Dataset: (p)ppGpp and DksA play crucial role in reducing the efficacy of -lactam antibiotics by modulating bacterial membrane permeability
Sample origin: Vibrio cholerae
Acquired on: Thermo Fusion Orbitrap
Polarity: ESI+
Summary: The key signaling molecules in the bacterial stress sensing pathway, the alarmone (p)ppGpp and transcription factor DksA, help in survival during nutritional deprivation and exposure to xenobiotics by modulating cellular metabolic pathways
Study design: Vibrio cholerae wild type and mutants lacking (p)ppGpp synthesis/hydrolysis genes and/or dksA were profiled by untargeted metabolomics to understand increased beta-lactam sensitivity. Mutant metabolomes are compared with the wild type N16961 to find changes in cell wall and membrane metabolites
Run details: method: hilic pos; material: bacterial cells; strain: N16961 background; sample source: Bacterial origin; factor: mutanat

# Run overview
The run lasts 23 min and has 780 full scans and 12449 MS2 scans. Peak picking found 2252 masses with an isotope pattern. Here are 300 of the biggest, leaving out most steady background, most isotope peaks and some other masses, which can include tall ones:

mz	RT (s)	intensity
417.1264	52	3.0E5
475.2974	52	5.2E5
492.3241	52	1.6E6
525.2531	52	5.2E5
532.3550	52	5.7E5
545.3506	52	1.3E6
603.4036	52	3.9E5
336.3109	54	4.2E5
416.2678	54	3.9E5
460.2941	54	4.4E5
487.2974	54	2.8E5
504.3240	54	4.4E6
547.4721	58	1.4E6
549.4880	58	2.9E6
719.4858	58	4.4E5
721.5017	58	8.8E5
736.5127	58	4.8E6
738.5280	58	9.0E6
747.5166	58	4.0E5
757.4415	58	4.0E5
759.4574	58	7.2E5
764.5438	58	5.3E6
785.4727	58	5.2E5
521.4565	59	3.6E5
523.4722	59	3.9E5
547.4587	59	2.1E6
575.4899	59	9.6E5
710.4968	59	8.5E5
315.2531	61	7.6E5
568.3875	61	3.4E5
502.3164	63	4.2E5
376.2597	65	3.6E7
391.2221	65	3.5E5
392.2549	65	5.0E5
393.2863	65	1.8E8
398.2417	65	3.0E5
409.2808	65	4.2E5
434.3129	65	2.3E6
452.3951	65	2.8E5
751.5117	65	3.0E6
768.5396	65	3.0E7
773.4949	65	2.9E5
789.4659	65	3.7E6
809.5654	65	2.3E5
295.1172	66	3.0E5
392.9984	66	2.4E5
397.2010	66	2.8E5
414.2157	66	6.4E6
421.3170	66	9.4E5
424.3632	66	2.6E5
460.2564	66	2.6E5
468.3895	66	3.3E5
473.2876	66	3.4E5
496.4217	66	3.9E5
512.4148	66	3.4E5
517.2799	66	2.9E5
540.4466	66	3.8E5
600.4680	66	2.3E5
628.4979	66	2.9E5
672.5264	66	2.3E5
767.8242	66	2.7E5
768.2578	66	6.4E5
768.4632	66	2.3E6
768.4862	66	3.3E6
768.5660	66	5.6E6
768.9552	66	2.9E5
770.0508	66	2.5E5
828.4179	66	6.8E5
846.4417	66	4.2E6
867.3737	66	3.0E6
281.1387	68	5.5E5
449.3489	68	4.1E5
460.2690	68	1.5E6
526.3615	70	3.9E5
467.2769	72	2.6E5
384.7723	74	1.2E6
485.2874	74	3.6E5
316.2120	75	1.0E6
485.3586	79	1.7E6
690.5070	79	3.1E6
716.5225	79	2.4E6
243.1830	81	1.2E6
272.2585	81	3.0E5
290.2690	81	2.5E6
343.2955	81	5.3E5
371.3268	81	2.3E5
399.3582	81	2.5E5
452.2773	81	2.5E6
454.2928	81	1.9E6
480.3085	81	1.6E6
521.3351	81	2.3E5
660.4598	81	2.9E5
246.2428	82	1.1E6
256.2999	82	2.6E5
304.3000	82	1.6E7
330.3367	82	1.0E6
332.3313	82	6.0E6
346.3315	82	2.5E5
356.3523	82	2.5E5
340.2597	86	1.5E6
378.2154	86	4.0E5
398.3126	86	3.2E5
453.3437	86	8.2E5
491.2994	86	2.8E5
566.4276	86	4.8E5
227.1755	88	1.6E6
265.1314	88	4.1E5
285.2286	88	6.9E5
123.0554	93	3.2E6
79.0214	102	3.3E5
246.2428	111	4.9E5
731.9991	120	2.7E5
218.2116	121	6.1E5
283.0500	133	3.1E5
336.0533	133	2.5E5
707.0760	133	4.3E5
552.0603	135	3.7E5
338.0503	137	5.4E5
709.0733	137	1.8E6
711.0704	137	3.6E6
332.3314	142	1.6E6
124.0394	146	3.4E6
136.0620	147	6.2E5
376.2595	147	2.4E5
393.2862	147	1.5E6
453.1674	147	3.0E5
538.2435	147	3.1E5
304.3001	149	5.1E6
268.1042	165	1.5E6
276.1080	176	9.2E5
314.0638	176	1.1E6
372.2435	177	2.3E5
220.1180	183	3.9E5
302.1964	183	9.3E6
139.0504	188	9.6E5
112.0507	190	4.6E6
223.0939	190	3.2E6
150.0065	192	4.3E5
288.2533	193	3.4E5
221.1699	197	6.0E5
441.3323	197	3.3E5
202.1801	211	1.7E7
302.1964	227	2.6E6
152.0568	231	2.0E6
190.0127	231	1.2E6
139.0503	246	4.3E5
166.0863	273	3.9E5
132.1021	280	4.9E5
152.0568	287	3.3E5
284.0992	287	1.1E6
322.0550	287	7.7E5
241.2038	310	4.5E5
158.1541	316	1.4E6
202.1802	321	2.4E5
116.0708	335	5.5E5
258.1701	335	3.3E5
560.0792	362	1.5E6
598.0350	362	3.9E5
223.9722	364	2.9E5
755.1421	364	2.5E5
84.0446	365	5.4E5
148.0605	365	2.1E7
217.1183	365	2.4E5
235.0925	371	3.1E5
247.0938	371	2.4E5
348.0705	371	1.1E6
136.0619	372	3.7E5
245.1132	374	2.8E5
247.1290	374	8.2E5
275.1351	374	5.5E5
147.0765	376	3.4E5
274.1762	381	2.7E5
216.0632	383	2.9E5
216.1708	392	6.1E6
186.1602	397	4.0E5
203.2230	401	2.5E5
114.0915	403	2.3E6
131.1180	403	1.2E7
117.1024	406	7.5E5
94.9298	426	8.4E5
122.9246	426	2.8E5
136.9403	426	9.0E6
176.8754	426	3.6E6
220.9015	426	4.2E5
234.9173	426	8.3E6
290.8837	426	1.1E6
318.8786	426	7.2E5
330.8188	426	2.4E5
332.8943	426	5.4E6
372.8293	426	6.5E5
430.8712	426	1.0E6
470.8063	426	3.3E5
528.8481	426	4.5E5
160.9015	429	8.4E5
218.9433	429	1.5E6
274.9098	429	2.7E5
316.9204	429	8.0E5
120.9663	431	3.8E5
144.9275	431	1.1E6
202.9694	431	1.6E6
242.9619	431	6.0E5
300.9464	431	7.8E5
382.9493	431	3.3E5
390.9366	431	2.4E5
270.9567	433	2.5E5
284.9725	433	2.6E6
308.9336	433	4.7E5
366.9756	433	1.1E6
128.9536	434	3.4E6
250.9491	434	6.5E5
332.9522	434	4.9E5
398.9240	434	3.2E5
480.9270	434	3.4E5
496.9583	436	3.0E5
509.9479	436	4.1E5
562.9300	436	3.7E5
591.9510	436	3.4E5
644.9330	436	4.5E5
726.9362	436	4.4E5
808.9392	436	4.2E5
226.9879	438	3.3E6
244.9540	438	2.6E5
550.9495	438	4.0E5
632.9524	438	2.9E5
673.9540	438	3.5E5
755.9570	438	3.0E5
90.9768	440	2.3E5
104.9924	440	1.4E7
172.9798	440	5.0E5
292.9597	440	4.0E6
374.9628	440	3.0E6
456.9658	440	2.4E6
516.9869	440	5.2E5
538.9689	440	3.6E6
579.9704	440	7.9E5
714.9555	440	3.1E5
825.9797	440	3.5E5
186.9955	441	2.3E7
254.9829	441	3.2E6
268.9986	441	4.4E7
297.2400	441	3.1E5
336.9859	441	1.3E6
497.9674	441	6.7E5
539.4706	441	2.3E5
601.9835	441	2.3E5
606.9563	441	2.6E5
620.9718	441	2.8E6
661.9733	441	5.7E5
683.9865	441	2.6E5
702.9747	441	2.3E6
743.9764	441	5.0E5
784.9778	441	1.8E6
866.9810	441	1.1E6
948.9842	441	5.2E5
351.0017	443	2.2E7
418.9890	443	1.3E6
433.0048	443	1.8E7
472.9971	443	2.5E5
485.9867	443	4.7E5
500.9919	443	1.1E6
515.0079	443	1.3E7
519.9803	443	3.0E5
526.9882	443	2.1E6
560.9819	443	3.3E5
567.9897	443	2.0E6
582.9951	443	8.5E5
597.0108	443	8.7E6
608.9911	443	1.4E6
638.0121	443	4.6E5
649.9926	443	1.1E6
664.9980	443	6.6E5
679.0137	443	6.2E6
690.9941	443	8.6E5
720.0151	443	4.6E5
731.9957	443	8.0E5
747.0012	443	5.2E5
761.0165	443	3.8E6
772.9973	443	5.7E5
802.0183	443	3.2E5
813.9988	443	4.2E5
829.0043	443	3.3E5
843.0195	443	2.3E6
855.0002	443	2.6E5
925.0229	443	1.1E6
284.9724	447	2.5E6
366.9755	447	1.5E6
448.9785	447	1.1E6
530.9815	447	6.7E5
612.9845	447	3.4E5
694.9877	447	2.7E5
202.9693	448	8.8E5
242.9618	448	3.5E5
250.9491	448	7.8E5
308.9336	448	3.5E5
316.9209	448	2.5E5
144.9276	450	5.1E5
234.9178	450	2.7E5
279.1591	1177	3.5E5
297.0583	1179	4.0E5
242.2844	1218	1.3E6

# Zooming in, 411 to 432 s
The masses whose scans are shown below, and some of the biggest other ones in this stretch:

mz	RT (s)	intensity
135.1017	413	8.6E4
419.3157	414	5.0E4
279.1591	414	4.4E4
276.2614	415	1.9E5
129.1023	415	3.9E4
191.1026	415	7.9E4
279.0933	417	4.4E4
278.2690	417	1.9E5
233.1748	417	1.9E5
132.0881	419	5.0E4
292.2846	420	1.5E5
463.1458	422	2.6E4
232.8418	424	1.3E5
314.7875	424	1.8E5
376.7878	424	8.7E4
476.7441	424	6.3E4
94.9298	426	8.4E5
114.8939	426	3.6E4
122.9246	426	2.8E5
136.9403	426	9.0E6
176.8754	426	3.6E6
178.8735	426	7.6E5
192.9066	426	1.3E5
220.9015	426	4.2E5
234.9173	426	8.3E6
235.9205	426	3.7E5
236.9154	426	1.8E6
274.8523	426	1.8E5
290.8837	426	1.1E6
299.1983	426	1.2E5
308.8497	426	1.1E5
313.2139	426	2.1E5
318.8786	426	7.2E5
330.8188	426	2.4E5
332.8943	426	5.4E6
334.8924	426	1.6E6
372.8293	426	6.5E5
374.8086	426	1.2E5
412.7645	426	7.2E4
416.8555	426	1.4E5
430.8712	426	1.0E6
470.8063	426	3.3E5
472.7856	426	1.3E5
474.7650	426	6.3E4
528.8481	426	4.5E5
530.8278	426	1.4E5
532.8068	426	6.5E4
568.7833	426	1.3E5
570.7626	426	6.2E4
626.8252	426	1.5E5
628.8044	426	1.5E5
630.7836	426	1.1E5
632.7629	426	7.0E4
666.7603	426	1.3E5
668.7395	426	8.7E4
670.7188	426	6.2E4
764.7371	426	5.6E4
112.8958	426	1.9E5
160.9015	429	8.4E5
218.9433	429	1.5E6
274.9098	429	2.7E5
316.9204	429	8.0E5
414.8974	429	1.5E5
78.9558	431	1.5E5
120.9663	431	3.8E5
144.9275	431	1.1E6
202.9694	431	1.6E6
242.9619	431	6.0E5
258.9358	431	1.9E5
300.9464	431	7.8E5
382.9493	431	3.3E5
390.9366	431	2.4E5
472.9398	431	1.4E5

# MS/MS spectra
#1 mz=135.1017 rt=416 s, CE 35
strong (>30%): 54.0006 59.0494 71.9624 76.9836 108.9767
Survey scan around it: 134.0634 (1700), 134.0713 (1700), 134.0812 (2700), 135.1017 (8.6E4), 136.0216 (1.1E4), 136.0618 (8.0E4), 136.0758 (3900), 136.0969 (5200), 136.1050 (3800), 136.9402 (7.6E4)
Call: Ion C6H15O3+, likely [M+H]+ of C6H14O3; structure open. Much of the strong signal is not assigned to this ion.

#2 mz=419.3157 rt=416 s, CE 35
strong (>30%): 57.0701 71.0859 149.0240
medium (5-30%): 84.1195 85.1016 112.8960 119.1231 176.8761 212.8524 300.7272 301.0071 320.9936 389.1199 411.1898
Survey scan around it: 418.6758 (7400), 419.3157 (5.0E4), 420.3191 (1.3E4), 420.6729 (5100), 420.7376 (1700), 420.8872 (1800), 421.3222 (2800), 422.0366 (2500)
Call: Ion C26H43O4+, likely [M+H]+ of C26H42O4; structure open. (p = 0.93). Class: Benzene and substituted derivatives. A better scan would help confirm this.
Peaks:
57.0701 = C4H9+
71.0859 = C5H11+
85.1016 = C6H13+
149.0240 = C8H5O3+

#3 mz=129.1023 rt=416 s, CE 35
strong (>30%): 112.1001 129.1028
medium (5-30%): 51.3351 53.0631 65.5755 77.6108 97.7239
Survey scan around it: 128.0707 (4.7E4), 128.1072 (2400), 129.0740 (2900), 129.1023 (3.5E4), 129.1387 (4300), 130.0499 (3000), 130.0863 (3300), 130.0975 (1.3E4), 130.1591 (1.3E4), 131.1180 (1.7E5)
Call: Ion formula C6H13N2O+; adduct and structure open. A better scan would help confirm this. (p = 0.98).
Candidates for C6H12N2O [M+H]+, with the chance of each:
CCC1=NCCCN1O (0.06)
1-ethyl-3-hydroxy-2-methyl-2H-imidazole, CCN1C=CN(O)C1C (0.05)
1-oxido-4-aza-1-azoniabicyclo[2.2.2]octane, [O-][N+]12CCN(CC1)CC2 (0.05)
CCN1CCCC1=NO (in silico) (0.04)
something else (0.80)

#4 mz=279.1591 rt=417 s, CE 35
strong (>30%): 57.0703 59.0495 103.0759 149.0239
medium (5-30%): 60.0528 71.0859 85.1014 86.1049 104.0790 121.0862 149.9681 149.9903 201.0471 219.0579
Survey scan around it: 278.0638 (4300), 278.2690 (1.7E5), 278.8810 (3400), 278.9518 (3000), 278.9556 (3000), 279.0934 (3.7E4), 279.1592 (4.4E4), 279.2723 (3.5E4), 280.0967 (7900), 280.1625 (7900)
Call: Ion C16H23O4+, likely [M+H]+ of C16H22O4; structure open. (p = 0.86) Class: Benzene and substituted derivatives. The spectrum may be mixed.
Candidates for C16H22O4 [M+H]+, with the chance of each:
Dibutyl phthalate, CCCCOC(=O)c1ccccc1C(=O)OCCCC (0.07)
Diisobutyl phthalate, CC(C)COC(=O)c1ccccc1C(=O)OCC(C)C (0.05)
Octyl hydrogen phthalate, CCCCCCCCOC(=O)c1ccccc1C(=O)O (0.05)
something else (0.83)
Peaks:
57.0703 = C4H9+
59.0495 = C3H7O+
71.0859 = C5H11+
85.1014 = C6H13+
103.0759 = C5H11O2+
121.0862 = C5H13O3+
149.0239 = C8H5O3+

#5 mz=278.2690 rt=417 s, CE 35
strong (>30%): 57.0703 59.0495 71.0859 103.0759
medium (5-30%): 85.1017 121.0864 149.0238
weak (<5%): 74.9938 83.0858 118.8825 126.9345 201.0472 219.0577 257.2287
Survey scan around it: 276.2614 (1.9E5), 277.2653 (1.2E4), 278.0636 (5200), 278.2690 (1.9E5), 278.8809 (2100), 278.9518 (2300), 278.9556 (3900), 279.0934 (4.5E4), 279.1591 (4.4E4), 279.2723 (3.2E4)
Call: Tentatively 1-[2-(2-methoxyethoxy)ethoxy]decane, CCCCCCCCCCOCCOCCOC or a related isomer (C15H32O3, [M+NH4]+). (p = 0.52). Class: Organooxygen compounds.
Peaks:
57.0703 = C4H9+
59.0495 = C3H7O+
71.0859 = C5H11+
83.0858 = C6H11+
85.1017 = C6H13+
103.0759 = C5H11O2+
121.0864 = C5H13O3+

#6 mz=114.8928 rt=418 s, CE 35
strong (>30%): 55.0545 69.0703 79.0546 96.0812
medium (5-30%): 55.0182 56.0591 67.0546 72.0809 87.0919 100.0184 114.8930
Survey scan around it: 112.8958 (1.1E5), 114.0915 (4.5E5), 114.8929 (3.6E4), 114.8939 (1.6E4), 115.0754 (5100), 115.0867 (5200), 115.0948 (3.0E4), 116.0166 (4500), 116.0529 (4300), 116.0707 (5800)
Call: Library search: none. Formula: undetermined. The spectrum may be mixed.

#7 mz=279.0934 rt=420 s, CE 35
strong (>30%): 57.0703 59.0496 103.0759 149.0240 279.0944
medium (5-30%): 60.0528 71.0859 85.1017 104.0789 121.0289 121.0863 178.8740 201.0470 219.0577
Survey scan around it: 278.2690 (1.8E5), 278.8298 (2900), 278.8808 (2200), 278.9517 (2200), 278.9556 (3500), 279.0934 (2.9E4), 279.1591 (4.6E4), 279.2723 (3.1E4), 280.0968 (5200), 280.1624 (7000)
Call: Tentative composition C18H16OP+. The spectrum may be mixed.

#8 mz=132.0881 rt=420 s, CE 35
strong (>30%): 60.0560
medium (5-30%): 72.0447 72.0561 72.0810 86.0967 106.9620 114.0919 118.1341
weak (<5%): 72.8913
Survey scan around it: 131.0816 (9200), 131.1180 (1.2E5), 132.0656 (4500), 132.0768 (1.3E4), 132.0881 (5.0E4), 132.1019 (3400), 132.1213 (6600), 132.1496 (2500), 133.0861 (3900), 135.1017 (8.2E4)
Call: Ion C3H10N5O+, likely [M+H]+ of C3H9N5O; structure open. (p = 0.96).
Candidates for C3H9N5O [M+H]+, with the chance of each:
(diaminomethylideneamino)methylurea, NC(=O)NCN=C(N)N (0.44)
N=C(N)N(CO)C(=N)N (in silico) (0.03)
something else (0.53)

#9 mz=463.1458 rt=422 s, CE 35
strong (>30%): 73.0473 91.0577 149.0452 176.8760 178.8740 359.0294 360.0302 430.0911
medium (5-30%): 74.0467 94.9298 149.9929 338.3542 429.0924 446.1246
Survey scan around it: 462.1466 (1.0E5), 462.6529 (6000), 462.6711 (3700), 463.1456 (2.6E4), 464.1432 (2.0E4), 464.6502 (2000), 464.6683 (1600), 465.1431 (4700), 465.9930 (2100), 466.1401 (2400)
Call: Reads as siloxane background ion. A better scan would help confirm this. (p = 0.93)

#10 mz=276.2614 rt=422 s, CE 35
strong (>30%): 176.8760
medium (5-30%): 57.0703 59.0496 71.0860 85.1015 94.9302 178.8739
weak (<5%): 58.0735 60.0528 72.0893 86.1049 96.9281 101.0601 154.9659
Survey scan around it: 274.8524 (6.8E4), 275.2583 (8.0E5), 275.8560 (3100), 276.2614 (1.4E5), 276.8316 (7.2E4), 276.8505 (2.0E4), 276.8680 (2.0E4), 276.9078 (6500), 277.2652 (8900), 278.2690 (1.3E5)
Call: Ion formula C16H35O3+; adduct and structure open. What was isolated is the M+1 isotope of that ion.

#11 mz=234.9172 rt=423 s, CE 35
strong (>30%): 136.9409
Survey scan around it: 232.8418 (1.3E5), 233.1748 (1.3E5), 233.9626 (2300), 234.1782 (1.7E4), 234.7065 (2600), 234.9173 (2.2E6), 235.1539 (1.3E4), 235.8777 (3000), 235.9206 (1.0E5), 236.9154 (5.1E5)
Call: Reads as inorganic or metal-containing ion. A better scan would help confirm this. (p = 0.78)

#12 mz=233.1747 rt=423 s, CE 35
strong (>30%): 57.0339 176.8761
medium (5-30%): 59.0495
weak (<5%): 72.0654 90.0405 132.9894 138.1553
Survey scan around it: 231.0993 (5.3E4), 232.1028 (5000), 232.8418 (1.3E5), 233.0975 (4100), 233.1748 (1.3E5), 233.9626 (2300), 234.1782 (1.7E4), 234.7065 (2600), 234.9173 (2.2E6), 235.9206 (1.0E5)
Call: Ion formula C12H25O4+; adduct and structure open. A better scan would help confirm this. Much of the strong signal is not assigned to this ion. The spectrum may be mixed.

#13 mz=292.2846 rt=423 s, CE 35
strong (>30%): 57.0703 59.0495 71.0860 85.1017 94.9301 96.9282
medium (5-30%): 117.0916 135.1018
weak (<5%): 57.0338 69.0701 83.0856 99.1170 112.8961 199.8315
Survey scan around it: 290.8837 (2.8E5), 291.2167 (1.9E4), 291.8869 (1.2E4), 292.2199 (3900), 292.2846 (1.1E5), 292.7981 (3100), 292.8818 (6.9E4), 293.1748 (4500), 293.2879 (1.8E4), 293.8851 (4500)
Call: Ion C16H38NO3+, likely [M+NH4]+ of C16H34O3; structure open. (p = 0.75).
Peaks:
57.0703 = C4H9+
59.0495 = C3H7O+
71.0860 = C5H11+
85.1017 = C6H13+
117.0916 = C6H13O2+
135.1018 = C6H15O3+

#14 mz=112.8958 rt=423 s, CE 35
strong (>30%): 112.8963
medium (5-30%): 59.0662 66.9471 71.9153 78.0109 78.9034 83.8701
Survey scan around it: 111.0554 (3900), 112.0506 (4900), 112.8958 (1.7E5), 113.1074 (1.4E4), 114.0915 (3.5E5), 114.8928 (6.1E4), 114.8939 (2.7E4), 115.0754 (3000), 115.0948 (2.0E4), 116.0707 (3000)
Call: Reads as inorganic or metal-containing ion. (p = 0.65)

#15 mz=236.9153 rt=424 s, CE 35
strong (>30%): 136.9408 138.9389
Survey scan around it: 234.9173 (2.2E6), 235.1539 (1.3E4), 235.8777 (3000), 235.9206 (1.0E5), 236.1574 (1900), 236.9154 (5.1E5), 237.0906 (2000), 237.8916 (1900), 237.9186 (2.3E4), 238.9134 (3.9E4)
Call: Tentative composition C3H4NaO5P2S+. A better scan would help confirm this. (p = 0.89)

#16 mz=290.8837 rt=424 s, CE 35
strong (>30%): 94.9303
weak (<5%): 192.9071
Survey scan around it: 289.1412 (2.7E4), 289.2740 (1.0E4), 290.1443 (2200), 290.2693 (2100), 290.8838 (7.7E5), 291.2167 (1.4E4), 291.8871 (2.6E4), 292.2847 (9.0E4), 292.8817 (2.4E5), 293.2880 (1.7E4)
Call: Reads as inorganic or metal-containing ion. A better scan would help confirm this. (p = 0.78)

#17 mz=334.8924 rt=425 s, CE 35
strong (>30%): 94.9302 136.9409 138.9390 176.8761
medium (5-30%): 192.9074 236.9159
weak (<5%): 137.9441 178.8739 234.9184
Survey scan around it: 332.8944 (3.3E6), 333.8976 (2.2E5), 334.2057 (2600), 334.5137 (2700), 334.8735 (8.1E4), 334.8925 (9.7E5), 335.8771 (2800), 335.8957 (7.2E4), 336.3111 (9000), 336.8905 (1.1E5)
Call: Reads as inorganic or metal-containing ion. (p = 0.80)

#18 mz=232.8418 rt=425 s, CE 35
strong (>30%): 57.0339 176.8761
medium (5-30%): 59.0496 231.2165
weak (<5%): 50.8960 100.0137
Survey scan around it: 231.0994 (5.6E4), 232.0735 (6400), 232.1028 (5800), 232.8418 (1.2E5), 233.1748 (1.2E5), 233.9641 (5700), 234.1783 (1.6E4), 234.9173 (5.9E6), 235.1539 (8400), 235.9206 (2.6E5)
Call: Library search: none. Formula: undetermined. The spectrum may be mixed.

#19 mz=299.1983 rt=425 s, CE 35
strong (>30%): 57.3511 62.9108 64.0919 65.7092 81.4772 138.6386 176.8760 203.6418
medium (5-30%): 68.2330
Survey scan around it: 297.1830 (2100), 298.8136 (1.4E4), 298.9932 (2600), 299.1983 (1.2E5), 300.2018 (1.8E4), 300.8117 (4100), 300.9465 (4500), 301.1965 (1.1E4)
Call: Tentative composition C15H32KO3+. Another ion of the same compound would help confirm this. Much of the strong signal is not assigned to this ion.

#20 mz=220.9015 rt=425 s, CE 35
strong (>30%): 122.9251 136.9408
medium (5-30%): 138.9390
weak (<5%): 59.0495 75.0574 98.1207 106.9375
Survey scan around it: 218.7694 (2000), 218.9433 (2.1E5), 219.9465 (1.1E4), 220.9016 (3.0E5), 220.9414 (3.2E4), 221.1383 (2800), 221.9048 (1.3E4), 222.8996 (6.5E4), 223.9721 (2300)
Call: Probably not a sample metabolite as such: salt cluster ion, CH4O6PK2+. (p = 0.95)

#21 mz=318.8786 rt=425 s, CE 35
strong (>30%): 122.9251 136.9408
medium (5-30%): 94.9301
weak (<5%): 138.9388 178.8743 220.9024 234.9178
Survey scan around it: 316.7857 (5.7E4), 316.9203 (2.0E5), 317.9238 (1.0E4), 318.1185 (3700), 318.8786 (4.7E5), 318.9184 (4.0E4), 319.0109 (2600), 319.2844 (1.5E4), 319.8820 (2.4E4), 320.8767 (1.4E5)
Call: Reads as inorganic or metal-containing ion. (p = 0.80)

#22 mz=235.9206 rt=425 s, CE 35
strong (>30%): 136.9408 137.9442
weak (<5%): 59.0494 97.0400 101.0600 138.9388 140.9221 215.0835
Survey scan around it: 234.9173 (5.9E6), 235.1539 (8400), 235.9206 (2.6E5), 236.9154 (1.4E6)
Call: Reads as inorganic or metal-containing ion. (p = 0.80)

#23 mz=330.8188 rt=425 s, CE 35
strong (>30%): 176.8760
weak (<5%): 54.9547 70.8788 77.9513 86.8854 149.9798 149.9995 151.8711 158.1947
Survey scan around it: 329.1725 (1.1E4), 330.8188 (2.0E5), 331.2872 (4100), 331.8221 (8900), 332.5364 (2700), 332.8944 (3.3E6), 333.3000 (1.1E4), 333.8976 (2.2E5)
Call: Reads as inorganic or metal-containing ion. (p = 0.65)

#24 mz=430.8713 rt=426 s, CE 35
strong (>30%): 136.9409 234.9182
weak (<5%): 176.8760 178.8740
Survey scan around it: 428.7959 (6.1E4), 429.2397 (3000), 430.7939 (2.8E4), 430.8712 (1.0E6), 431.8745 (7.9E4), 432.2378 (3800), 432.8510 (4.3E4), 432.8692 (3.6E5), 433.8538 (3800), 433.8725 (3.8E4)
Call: Reads as inorganic or metal-containing ion. A better scan would help confirm this. (p = 0.78)

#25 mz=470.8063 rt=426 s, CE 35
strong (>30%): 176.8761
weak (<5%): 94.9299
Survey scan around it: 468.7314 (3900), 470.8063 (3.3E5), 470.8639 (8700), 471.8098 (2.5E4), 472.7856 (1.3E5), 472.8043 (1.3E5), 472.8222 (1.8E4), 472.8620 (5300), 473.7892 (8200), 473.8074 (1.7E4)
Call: Reads as inorganic or metal-containing ion. A better scan would help confirm this. (p = 0.78)

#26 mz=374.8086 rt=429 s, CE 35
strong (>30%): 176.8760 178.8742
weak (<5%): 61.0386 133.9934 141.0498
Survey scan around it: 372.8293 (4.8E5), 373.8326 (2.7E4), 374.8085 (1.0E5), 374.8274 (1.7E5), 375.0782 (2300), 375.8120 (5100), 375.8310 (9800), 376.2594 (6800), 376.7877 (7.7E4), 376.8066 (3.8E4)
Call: Reads as inorganic or metal-containing ion. (p = 0.65) The spectrum may be mixed.

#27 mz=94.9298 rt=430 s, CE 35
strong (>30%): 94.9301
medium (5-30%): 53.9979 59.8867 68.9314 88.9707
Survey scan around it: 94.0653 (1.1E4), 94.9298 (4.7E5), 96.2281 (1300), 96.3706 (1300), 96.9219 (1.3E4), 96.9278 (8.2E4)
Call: Reads as inorganic or metal-containing ion. (p = 0.65)

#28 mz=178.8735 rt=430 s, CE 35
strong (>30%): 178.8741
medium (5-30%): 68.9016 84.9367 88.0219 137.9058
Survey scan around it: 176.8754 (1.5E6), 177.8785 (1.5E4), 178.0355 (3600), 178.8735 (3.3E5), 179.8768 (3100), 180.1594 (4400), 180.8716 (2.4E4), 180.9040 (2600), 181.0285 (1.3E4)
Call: Reads as inorganic or metal-containing ion. (p = 0.65)

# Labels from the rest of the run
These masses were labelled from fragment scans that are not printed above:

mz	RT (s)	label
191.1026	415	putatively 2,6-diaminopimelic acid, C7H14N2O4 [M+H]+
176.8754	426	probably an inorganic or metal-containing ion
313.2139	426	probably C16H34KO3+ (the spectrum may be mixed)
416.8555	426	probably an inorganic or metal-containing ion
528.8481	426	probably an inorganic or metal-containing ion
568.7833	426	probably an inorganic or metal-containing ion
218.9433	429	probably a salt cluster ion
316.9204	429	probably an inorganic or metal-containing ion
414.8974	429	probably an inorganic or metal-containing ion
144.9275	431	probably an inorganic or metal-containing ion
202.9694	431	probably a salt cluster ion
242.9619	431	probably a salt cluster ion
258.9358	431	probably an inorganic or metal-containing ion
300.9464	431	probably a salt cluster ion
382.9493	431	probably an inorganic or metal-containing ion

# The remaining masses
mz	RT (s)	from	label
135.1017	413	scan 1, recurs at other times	probably C6H14O3 [M+H]+ (the spectrum may be mixed) (perhaps background, or a peak's tail)
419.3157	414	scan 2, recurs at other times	probably C26H42O4 [M+H]+ (perhaps background, or a peak's tail)
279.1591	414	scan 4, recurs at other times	probably C16H22O4 [M+H]+ (the spectrum may be mixed) (perhaps background, or a peak's tail)
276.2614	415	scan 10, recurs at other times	perhaps an isotope peak of C16H35O3+ (perhaps background, or a peak's tail)
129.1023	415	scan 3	probably C6H13N2O+
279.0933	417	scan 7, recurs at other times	tentatively C18H16OP+ (the spectrum may be mixed) (perhaps background, or a peak's tail)
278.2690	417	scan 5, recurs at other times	tentatively 1-[2-(2-methoxyethoxy)ethoxy]decane or an isomer, C15H32O3 [M+NH4]+, usually a lab contaminant (perhaps background, or a peak's tail)
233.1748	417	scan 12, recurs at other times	probably C12H25O4+ (the spectrum may be mixed) (perhaps background, or a peak's tail)
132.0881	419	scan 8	probably C3H9N5O [M+H]+
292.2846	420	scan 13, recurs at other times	probably C16H34O3 [M+NH4]+ (perhaps background, or a peak's tail)
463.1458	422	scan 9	probably a siloxane background ion
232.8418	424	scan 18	unknown
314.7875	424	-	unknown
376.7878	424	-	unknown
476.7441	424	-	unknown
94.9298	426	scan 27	probably an inorganic or metal-containing ion
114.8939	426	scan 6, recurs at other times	unknown (perhaps background, or a peak's tail)
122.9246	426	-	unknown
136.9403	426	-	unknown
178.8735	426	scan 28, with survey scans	probably an isotope peak of 176.8754
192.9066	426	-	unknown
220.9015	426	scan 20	probably a salt cluster ion
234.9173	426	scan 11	probably an inorganic or metal-containing ion
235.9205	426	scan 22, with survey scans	probably an isotope peak of 234.9173
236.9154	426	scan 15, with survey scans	probably an isotope peak of 234.9173, and not the ion that its scan alone suggests
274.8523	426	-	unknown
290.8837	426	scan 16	probably an inorganic or metal-containing ion
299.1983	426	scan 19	tentatively C15H32KO3+ (the spectrum may be mixed)
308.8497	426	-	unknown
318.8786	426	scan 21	probably an inorganic or metal-containing ion
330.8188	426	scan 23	probably an inorganic or metal-containing ion
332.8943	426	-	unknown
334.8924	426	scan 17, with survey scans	probably an isotope peak of 332.8943
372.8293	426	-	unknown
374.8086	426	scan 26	probably an inorganic or metal-containing ion
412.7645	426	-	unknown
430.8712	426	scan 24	probably an inorganic or metal-containing ion
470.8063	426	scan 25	probably an inorganic or metal-containing ion
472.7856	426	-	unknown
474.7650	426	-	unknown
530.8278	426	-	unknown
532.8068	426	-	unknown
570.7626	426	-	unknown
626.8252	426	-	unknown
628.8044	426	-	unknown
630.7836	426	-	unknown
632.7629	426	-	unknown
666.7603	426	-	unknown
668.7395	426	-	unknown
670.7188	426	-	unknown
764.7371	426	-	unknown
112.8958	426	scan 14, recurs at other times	probably an inorganic or metal-containing ion (perhaps background, or a peak's tail)
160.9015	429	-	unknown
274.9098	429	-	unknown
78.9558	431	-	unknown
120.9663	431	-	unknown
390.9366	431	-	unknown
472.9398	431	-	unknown